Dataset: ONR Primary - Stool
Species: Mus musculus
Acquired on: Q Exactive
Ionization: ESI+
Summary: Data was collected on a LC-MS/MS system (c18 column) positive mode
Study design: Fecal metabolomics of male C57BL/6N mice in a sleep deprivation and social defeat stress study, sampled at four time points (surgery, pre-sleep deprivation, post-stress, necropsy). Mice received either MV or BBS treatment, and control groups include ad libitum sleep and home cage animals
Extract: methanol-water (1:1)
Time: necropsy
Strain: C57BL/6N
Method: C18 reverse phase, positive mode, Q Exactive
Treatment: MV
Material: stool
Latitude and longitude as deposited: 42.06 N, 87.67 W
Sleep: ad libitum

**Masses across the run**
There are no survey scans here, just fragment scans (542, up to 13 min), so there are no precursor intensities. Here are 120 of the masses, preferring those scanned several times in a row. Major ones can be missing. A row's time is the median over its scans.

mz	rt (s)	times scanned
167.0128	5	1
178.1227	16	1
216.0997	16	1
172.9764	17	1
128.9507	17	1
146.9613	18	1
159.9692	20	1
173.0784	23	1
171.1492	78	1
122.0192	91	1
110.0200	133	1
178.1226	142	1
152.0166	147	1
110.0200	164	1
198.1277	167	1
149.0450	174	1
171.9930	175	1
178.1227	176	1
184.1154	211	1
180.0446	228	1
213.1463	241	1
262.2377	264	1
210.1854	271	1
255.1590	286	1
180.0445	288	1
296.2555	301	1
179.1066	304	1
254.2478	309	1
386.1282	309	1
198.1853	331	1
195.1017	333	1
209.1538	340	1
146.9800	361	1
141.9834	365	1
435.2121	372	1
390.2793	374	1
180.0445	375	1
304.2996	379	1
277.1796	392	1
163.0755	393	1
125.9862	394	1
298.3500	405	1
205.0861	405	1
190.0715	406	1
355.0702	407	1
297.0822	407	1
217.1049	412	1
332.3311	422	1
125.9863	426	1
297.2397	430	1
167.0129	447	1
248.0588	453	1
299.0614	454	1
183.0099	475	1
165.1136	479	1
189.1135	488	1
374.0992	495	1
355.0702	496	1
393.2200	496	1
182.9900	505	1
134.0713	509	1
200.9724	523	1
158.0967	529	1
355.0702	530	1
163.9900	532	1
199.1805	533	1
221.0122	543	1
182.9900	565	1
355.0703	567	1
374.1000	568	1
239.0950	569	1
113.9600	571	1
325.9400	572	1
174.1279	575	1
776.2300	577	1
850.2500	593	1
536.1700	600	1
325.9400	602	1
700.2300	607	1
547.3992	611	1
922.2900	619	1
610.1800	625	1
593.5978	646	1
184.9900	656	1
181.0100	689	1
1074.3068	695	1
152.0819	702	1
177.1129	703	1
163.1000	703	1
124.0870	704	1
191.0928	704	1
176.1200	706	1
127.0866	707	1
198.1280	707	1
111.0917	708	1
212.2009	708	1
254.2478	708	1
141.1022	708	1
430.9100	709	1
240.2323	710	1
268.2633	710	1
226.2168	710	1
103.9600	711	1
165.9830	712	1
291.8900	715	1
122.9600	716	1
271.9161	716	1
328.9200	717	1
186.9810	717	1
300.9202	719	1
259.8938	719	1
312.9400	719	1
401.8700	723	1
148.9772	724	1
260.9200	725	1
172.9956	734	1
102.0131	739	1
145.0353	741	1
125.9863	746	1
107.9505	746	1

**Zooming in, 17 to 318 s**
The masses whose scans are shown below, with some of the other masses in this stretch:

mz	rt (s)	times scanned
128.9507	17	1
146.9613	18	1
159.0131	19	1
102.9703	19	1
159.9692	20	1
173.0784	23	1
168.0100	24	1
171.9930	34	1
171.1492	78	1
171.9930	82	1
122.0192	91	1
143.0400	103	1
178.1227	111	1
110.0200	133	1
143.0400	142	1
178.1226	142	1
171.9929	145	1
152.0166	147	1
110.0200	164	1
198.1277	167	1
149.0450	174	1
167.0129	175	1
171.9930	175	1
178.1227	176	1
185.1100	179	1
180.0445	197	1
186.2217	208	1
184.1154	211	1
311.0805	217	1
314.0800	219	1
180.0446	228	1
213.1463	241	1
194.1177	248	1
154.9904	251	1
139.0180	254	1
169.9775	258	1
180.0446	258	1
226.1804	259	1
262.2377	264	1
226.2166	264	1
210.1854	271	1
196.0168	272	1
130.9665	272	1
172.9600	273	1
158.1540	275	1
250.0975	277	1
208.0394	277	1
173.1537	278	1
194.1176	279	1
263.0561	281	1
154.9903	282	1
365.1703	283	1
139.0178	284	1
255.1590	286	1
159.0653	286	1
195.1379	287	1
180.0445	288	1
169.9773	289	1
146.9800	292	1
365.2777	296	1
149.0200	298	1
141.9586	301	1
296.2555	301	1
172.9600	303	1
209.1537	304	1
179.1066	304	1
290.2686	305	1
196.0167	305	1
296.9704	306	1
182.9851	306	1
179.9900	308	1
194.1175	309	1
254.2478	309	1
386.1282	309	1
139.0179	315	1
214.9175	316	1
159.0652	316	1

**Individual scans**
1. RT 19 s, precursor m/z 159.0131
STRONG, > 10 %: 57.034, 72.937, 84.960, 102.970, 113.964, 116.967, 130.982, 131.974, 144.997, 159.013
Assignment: Reads as inorganic or metal-containing ion. Estimated probability 0.80.

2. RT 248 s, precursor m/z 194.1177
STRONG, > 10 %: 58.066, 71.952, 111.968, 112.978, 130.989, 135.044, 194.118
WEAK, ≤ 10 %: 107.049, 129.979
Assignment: C11H16NO2+; most likely C11H16NO2 as [M]+. No structure assigned.

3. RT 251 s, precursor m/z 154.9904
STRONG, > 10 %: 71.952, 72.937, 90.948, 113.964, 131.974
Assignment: Reads as inorganic or metal-containing ion. Estimated probability 0.80.

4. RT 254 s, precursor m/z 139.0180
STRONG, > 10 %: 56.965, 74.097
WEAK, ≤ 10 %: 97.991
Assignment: Reads as inorganic or metal-containing ion. Estimated probability 0.80.

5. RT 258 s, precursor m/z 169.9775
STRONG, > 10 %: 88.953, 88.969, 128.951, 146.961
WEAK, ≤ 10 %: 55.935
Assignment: Reads as inorganic or metal-containing ion. Estimated probability 0.80.

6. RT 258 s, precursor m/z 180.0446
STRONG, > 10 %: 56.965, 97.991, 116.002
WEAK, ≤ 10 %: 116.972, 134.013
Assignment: Reads as calcium adduct ion (CaC6H10N3O+). Estimated probability 0.94.

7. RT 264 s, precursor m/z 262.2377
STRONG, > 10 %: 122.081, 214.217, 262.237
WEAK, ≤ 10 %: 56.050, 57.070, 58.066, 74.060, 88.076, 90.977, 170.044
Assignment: Tentatively N,N-bis(2-hydroxyethyl)decan-1-amine oxide, CCCCCCCCCC[N+]([O-])(CCO)CCO or a related isomer (C14H31NO3, [M+H]+). Estimated probability 0.64.
Peak formulas, by exact mass:
56.050: C3H6N+
57.070: C4H9+
58.066: C3H8N+
74.060: C3H8NO+
88.076: C4H10NO+
122.081: C4H12NO3+
214.217: C13H28NO+ loss of CH4O2
262.237: precursor

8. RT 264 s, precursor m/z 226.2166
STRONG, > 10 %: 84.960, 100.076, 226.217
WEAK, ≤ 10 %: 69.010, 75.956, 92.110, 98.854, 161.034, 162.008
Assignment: Best ion formula, uncertain: C14H28NO+. A better scan would help confirm this.

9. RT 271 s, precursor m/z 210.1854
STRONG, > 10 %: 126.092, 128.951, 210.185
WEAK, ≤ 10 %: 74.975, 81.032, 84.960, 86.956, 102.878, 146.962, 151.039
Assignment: Composition C13H24NO+; not identified further. A better scan would help confirm this.

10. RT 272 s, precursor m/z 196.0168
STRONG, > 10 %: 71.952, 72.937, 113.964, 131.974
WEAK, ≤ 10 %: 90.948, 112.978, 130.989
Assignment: Reads as inorganic or metal-containing ion. Estimated probability 0.80.

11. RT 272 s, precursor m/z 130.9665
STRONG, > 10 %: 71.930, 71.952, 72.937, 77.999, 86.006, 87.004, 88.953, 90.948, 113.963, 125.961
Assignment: Reads as inorganic or metal-containing ion. Estimated probability 0.80.

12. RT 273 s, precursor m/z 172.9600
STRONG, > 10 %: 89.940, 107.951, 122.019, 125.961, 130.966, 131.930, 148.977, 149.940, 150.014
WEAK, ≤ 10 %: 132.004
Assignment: Reads as inorganic or metal-containing ion. Estimated probability 0.80.

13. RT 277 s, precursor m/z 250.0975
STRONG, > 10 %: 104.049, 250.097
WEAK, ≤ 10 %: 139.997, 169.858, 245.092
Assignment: Best ion formula, uncertain: C15H12N3O+. Estimated probability 0.83.
Peak formulas, by exact mass:
104.049: C7H6N+
250.097: precursor
Structure candidates for C15H11N3O [M+H]+, most likely first:
0.37 5,6-diphenyl-2H-1,2,4-triazin-3-one, Oc1nnc(-c2ccccc2)c(-c2ccccc2)n1
0.63 other

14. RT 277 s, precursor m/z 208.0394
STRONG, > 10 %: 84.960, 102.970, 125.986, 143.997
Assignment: Reads as calcium adduct ion (CaC7H10N3O2+). Estimated probability 0.80.

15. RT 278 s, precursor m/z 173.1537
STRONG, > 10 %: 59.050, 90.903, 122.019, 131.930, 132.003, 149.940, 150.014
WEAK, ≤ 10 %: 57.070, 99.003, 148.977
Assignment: Composition C10H21O2+; not identified further. Some main peaks are unassigned, so the spectrum may be mixed.

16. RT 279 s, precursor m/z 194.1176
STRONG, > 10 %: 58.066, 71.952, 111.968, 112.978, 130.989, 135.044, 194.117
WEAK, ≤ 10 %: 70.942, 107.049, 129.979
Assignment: C11H16NO2+; most likely C11H16NO2 as [M]+. No structure assigned.

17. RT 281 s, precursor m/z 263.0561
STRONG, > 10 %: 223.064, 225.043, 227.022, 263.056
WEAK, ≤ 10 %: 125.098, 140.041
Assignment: Reads as siloxane background ion. Estimated probability 0.95.

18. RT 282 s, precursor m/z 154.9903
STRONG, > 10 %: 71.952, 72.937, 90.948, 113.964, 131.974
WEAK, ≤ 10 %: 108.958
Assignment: Reads as inorganic or metal-containing ion. Estimated probability 0.80.

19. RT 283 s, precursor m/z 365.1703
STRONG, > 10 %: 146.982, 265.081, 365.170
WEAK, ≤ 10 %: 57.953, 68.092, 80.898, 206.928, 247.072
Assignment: Tentatively bis(2-butoxyethyl) 2-hydroxyethyl phosphate, CCCCOCCOP(=O)(OCCO)OCCOCCCC (C14H31O7P, [M+Na]+). A better scan would help confirm this. Estimated probability 0.55.
Peak formulas, by exact mass:
146.982: C2H5NaO4P+
265.081: C8H19NaO6P+
365.170: precursor
Structure candidates for C14H31O7P [M+Na]+, most likely first:
0.55 bis(2-butoxyethyl) 2-hydroxyethyl phosphate, CCCCOCCOP(=O)(OCCO)OCCOCCCC
0.45 other

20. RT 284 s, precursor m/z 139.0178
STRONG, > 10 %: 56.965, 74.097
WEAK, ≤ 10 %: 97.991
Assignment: Reads as inorganic or metal-containing ion. Estimated probability 0.80.

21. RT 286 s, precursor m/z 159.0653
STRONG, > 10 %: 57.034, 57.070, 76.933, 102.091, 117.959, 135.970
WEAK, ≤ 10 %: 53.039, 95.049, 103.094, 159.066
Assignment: Reads as inorganic or metal-containing ion. A better scan would help confirm this. Estimated probability 0.78.

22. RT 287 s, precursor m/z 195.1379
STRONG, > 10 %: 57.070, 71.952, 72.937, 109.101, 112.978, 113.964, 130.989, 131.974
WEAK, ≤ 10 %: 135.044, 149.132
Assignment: C12H19O2+; most likely C12H18O2 as [M+H]+. No structure assigned. Some main peaks are unassigned, so the spectrum may be mixed.

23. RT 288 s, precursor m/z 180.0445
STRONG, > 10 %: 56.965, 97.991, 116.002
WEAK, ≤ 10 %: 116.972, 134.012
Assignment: Reads as calcium adduct ion (CaC6H10N3O+). Estimated probability 0.94.

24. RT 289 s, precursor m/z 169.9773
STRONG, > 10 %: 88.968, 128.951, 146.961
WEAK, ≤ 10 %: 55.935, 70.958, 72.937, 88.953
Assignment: Reads as inorganic or metal-containing ion. Estimated probability 0.80.

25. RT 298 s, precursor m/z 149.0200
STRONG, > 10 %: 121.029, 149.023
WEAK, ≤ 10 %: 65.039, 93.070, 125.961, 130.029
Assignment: No confident formula. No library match.

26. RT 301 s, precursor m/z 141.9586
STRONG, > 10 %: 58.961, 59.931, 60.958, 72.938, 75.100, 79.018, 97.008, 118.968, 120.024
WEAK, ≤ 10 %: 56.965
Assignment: Reads as inorganic or metal-containing ion. A better scan would help confirm this. Estimated probability 0.78.

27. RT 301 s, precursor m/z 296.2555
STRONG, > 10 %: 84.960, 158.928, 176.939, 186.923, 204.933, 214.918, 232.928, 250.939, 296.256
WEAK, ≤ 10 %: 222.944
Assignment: Reads as inorganic or metal-containing ion. Estimated probability 0.80.

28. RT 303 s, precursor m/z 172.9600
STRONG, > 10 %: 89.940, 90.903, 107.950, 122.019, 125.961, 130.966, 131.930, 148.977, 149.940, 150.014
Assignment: Reads as inorganic or metal-containing ion. Estimated probability 0.80.

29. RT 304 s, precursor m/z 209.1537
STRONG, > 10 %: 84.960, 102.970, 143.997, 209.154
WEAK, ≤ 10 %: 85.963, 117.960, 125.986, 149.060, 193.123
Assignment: Composition C13H21O2+; not identified further. A better scan would help confirm this. Some main peaks are unassigned, so the spectrum may be mixed.

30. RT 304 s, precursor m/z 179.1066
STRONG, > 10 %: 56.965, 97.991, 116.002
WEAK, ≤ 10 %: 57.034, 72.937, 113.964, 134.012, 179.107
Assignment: Composition C11H15O2+; not identified further. A better scan would help confirm this. Some main peaks are unassigned, so the spectrum may be mixed.

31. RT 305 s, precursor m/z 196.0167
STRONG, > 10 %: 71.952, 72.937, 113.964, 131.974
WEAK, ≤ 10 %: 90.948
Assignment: Reads as inorganic or metal-containing ion. Estimated probability 0.80.

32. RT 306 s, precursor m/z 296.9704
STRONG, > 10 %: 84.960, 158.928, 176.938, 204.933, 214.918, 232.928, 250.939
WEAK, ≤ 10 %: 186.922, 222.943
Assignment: Reads as inorganic or metal-containing ion. Estimated probability 0.80.

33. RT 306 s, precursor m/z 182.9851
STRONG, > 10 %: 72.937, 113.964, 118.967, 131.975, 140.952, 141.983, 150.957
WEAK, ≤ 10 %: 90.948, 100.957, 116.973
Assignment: Reads as inorganic or metal-containing ion. Estimated probability 0.80.

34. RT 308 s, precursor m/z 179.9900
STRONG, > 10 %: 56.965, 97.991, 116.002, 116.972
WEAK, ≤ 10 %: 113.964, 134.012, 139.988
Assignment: Reads as inorganic or metal-containing ion. Estimated probability 0.80.

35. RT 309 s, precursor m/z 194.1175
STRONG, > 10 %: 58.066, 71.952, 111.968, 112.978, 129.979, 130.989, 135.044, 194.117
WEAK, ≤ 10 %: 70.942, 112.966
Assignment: C11H16NO2+; most likely C11H16NO2 as [M]+. No structure assigned.

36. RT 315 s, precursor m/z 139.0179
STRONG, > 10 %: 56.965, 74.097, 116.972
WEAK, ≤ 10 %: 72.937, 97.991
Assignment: Reads as inorganic or metal-containing ion. Estimated probability 0.80.

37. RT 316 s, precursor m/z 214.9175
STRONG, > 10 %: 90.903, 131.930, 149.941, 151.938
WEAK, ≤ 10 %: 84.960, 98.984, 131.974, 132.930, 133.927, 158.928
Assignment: Reads as inorganic or metal-containing ion. Estimated probability 0.80.

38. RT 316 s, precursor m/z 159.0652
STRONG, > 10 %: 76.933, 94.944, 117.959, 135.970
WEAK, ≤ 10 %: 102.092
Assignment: Reads as inorganic or metal-containing ion. Estimated probability 0.80.

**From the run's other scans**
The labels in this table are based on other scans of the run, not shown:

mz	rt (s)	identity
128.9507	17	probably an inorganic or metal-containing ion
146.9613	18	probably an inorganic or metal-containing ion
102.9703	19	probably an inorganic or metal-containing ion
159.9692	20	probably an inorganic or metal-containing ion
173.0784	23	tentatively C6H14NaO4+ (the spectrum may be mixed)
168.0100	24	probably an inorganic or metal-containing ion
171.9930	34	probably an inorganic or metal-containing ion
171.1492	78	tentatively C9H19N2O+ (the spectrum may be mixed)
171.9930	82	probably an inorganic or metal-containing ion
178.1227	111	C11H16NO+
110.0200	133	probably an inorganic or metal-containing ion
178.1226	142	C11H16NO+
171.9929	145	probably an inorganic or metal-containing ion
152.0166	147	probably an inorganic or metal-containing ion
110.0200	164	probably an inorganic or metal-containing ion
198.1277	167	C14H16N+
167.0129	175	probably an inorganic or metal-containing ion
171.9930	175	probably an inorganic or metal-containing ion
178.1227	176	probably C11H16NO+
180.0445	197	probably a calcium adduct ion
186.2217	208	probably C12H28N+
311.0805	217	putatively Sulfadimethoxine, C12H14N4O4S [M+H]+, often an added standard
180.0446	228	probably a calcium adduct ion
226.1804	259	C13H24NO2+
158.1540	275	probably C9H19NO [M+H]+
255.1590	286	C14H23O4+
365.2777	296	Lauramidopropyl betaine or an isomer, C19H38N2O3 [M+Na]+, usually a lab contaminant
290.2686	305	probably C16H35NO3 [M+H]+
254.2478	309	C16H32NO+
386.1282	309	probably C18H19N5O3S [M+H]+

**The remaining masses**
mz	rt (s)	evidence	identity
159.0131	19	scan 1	probably an inorganic or metal-containing ion
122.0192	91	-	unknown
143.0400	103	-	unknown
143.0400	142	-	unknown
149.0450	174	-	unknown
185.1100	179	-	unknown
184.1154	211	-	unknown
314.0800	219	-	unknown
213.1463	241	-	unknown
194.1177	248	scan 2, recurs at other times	probably C11H16NO2 [M]+ (perhaps background, or a peak's tail)
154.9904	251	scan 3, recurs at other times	probably an inorganic or metal-containing ion (perhaps background, or a peak's tail)
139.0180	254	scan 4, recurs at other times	probably an inorganic or metal-containing ion (perhaps background, or a peak's tail)
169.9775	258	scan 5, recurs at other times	probably an inorganic or metal-containing ion (perhaps background, or a peak's tail)
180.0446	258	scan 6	probably a calcium adduct ion
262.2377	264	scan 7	tentatively N,N-bis(2-hydroxyethyl)decan-1-amine oxide or an isomer, C14H31NO3 [M+H]+, usually a lab contaminant
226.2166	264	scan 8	tentatively C14H28NO+
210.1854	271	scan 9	probably C13H24NO+
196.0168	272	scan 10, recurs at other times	probably an inorganic or metal-containing ion (perhaps background, or a peak's tail)
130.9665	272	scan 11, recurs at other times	probably an inorganic or metal-containing ion (perhaps background, or a peak's tail)
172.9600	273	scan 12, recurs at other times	probably an inorganic or metal-containing ion (perhaps background, or a peak's tail)
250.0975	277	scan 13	tentatively C15H12N3O+
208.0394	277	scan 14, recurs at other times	probably a calcium adduct ion (perhaps background, or a peak's tail)
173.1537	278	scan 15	probably C10H21O2+ (the spectrum may be mixed)
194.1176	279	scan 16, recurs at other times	probably C11H16NO2 [M]+ (perhaps background, or a peak's tail)
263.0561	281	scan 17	probably a siloxane background ion
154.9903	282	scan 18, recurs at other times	probably an inorganic or metal-containing ion (perhaps background, or a peak's tail)
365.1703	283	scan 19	tentatively bis(2-butoxyethyl) 2-hydroxyethyl phosphate, C14H31O7P [M+Na]+, usually a lab contaminant
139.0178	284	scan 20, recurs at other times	probably an inorganic or metal-containing ion (perhaps background, or a peak's tail)
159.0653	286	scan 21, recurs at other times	probably an inorganic or metal-containing ion (perhaps background, or a peak's tail)
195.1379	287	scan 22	probably C12H18O2 [M+H]+ (the spectrum may be mixed)
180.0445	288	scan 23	probably a calcium adduct ion
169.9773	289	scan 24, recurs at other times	probably an inorganic or metal-containing ion (perhaps background, or a peak's tail)
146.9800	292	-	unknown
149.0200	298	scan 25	unknown
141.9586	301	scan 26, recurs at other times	probably an inorganic or metal-containing ion (perhaps background, or a peak's tail)
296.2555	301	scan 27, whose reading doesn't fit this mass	unknown
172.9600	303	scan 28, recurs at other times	probably an inorganic or metal-containing ion (perhaps background, or a peak's tail)
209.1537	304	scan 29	probably C13H21O2+ (the spectrum may be mixed)
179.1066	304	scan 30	probably C11H15O2+ (the spectrum may be mixed)
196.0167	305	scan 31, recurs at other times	probably an inorganic or metal-containing ion (perhaps background, or a peak's tail)
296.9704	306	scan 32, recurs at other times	probably an inorganic or metal-containing ion (perhaps background, or a peak's tail)
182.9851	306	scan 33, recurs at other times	probably an inorganic or metal-containing ion (perhaps background, or a peak's tail)
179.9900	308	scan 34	probably an inorganic or metal-containing ion
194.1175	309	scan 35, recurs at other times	probably C11H16NO2 [M]+ (perhaps background, or a peak's tail)
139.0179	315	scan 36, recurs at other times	probably an inorganic or metal-containing ion (perhaps background, or a peak's tail)
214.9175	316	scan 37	probably an inorganic or metal-containing ion
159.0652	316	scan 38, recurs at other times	probably an inorganic or metal-containing ion (perhaps background, or a peak's tail)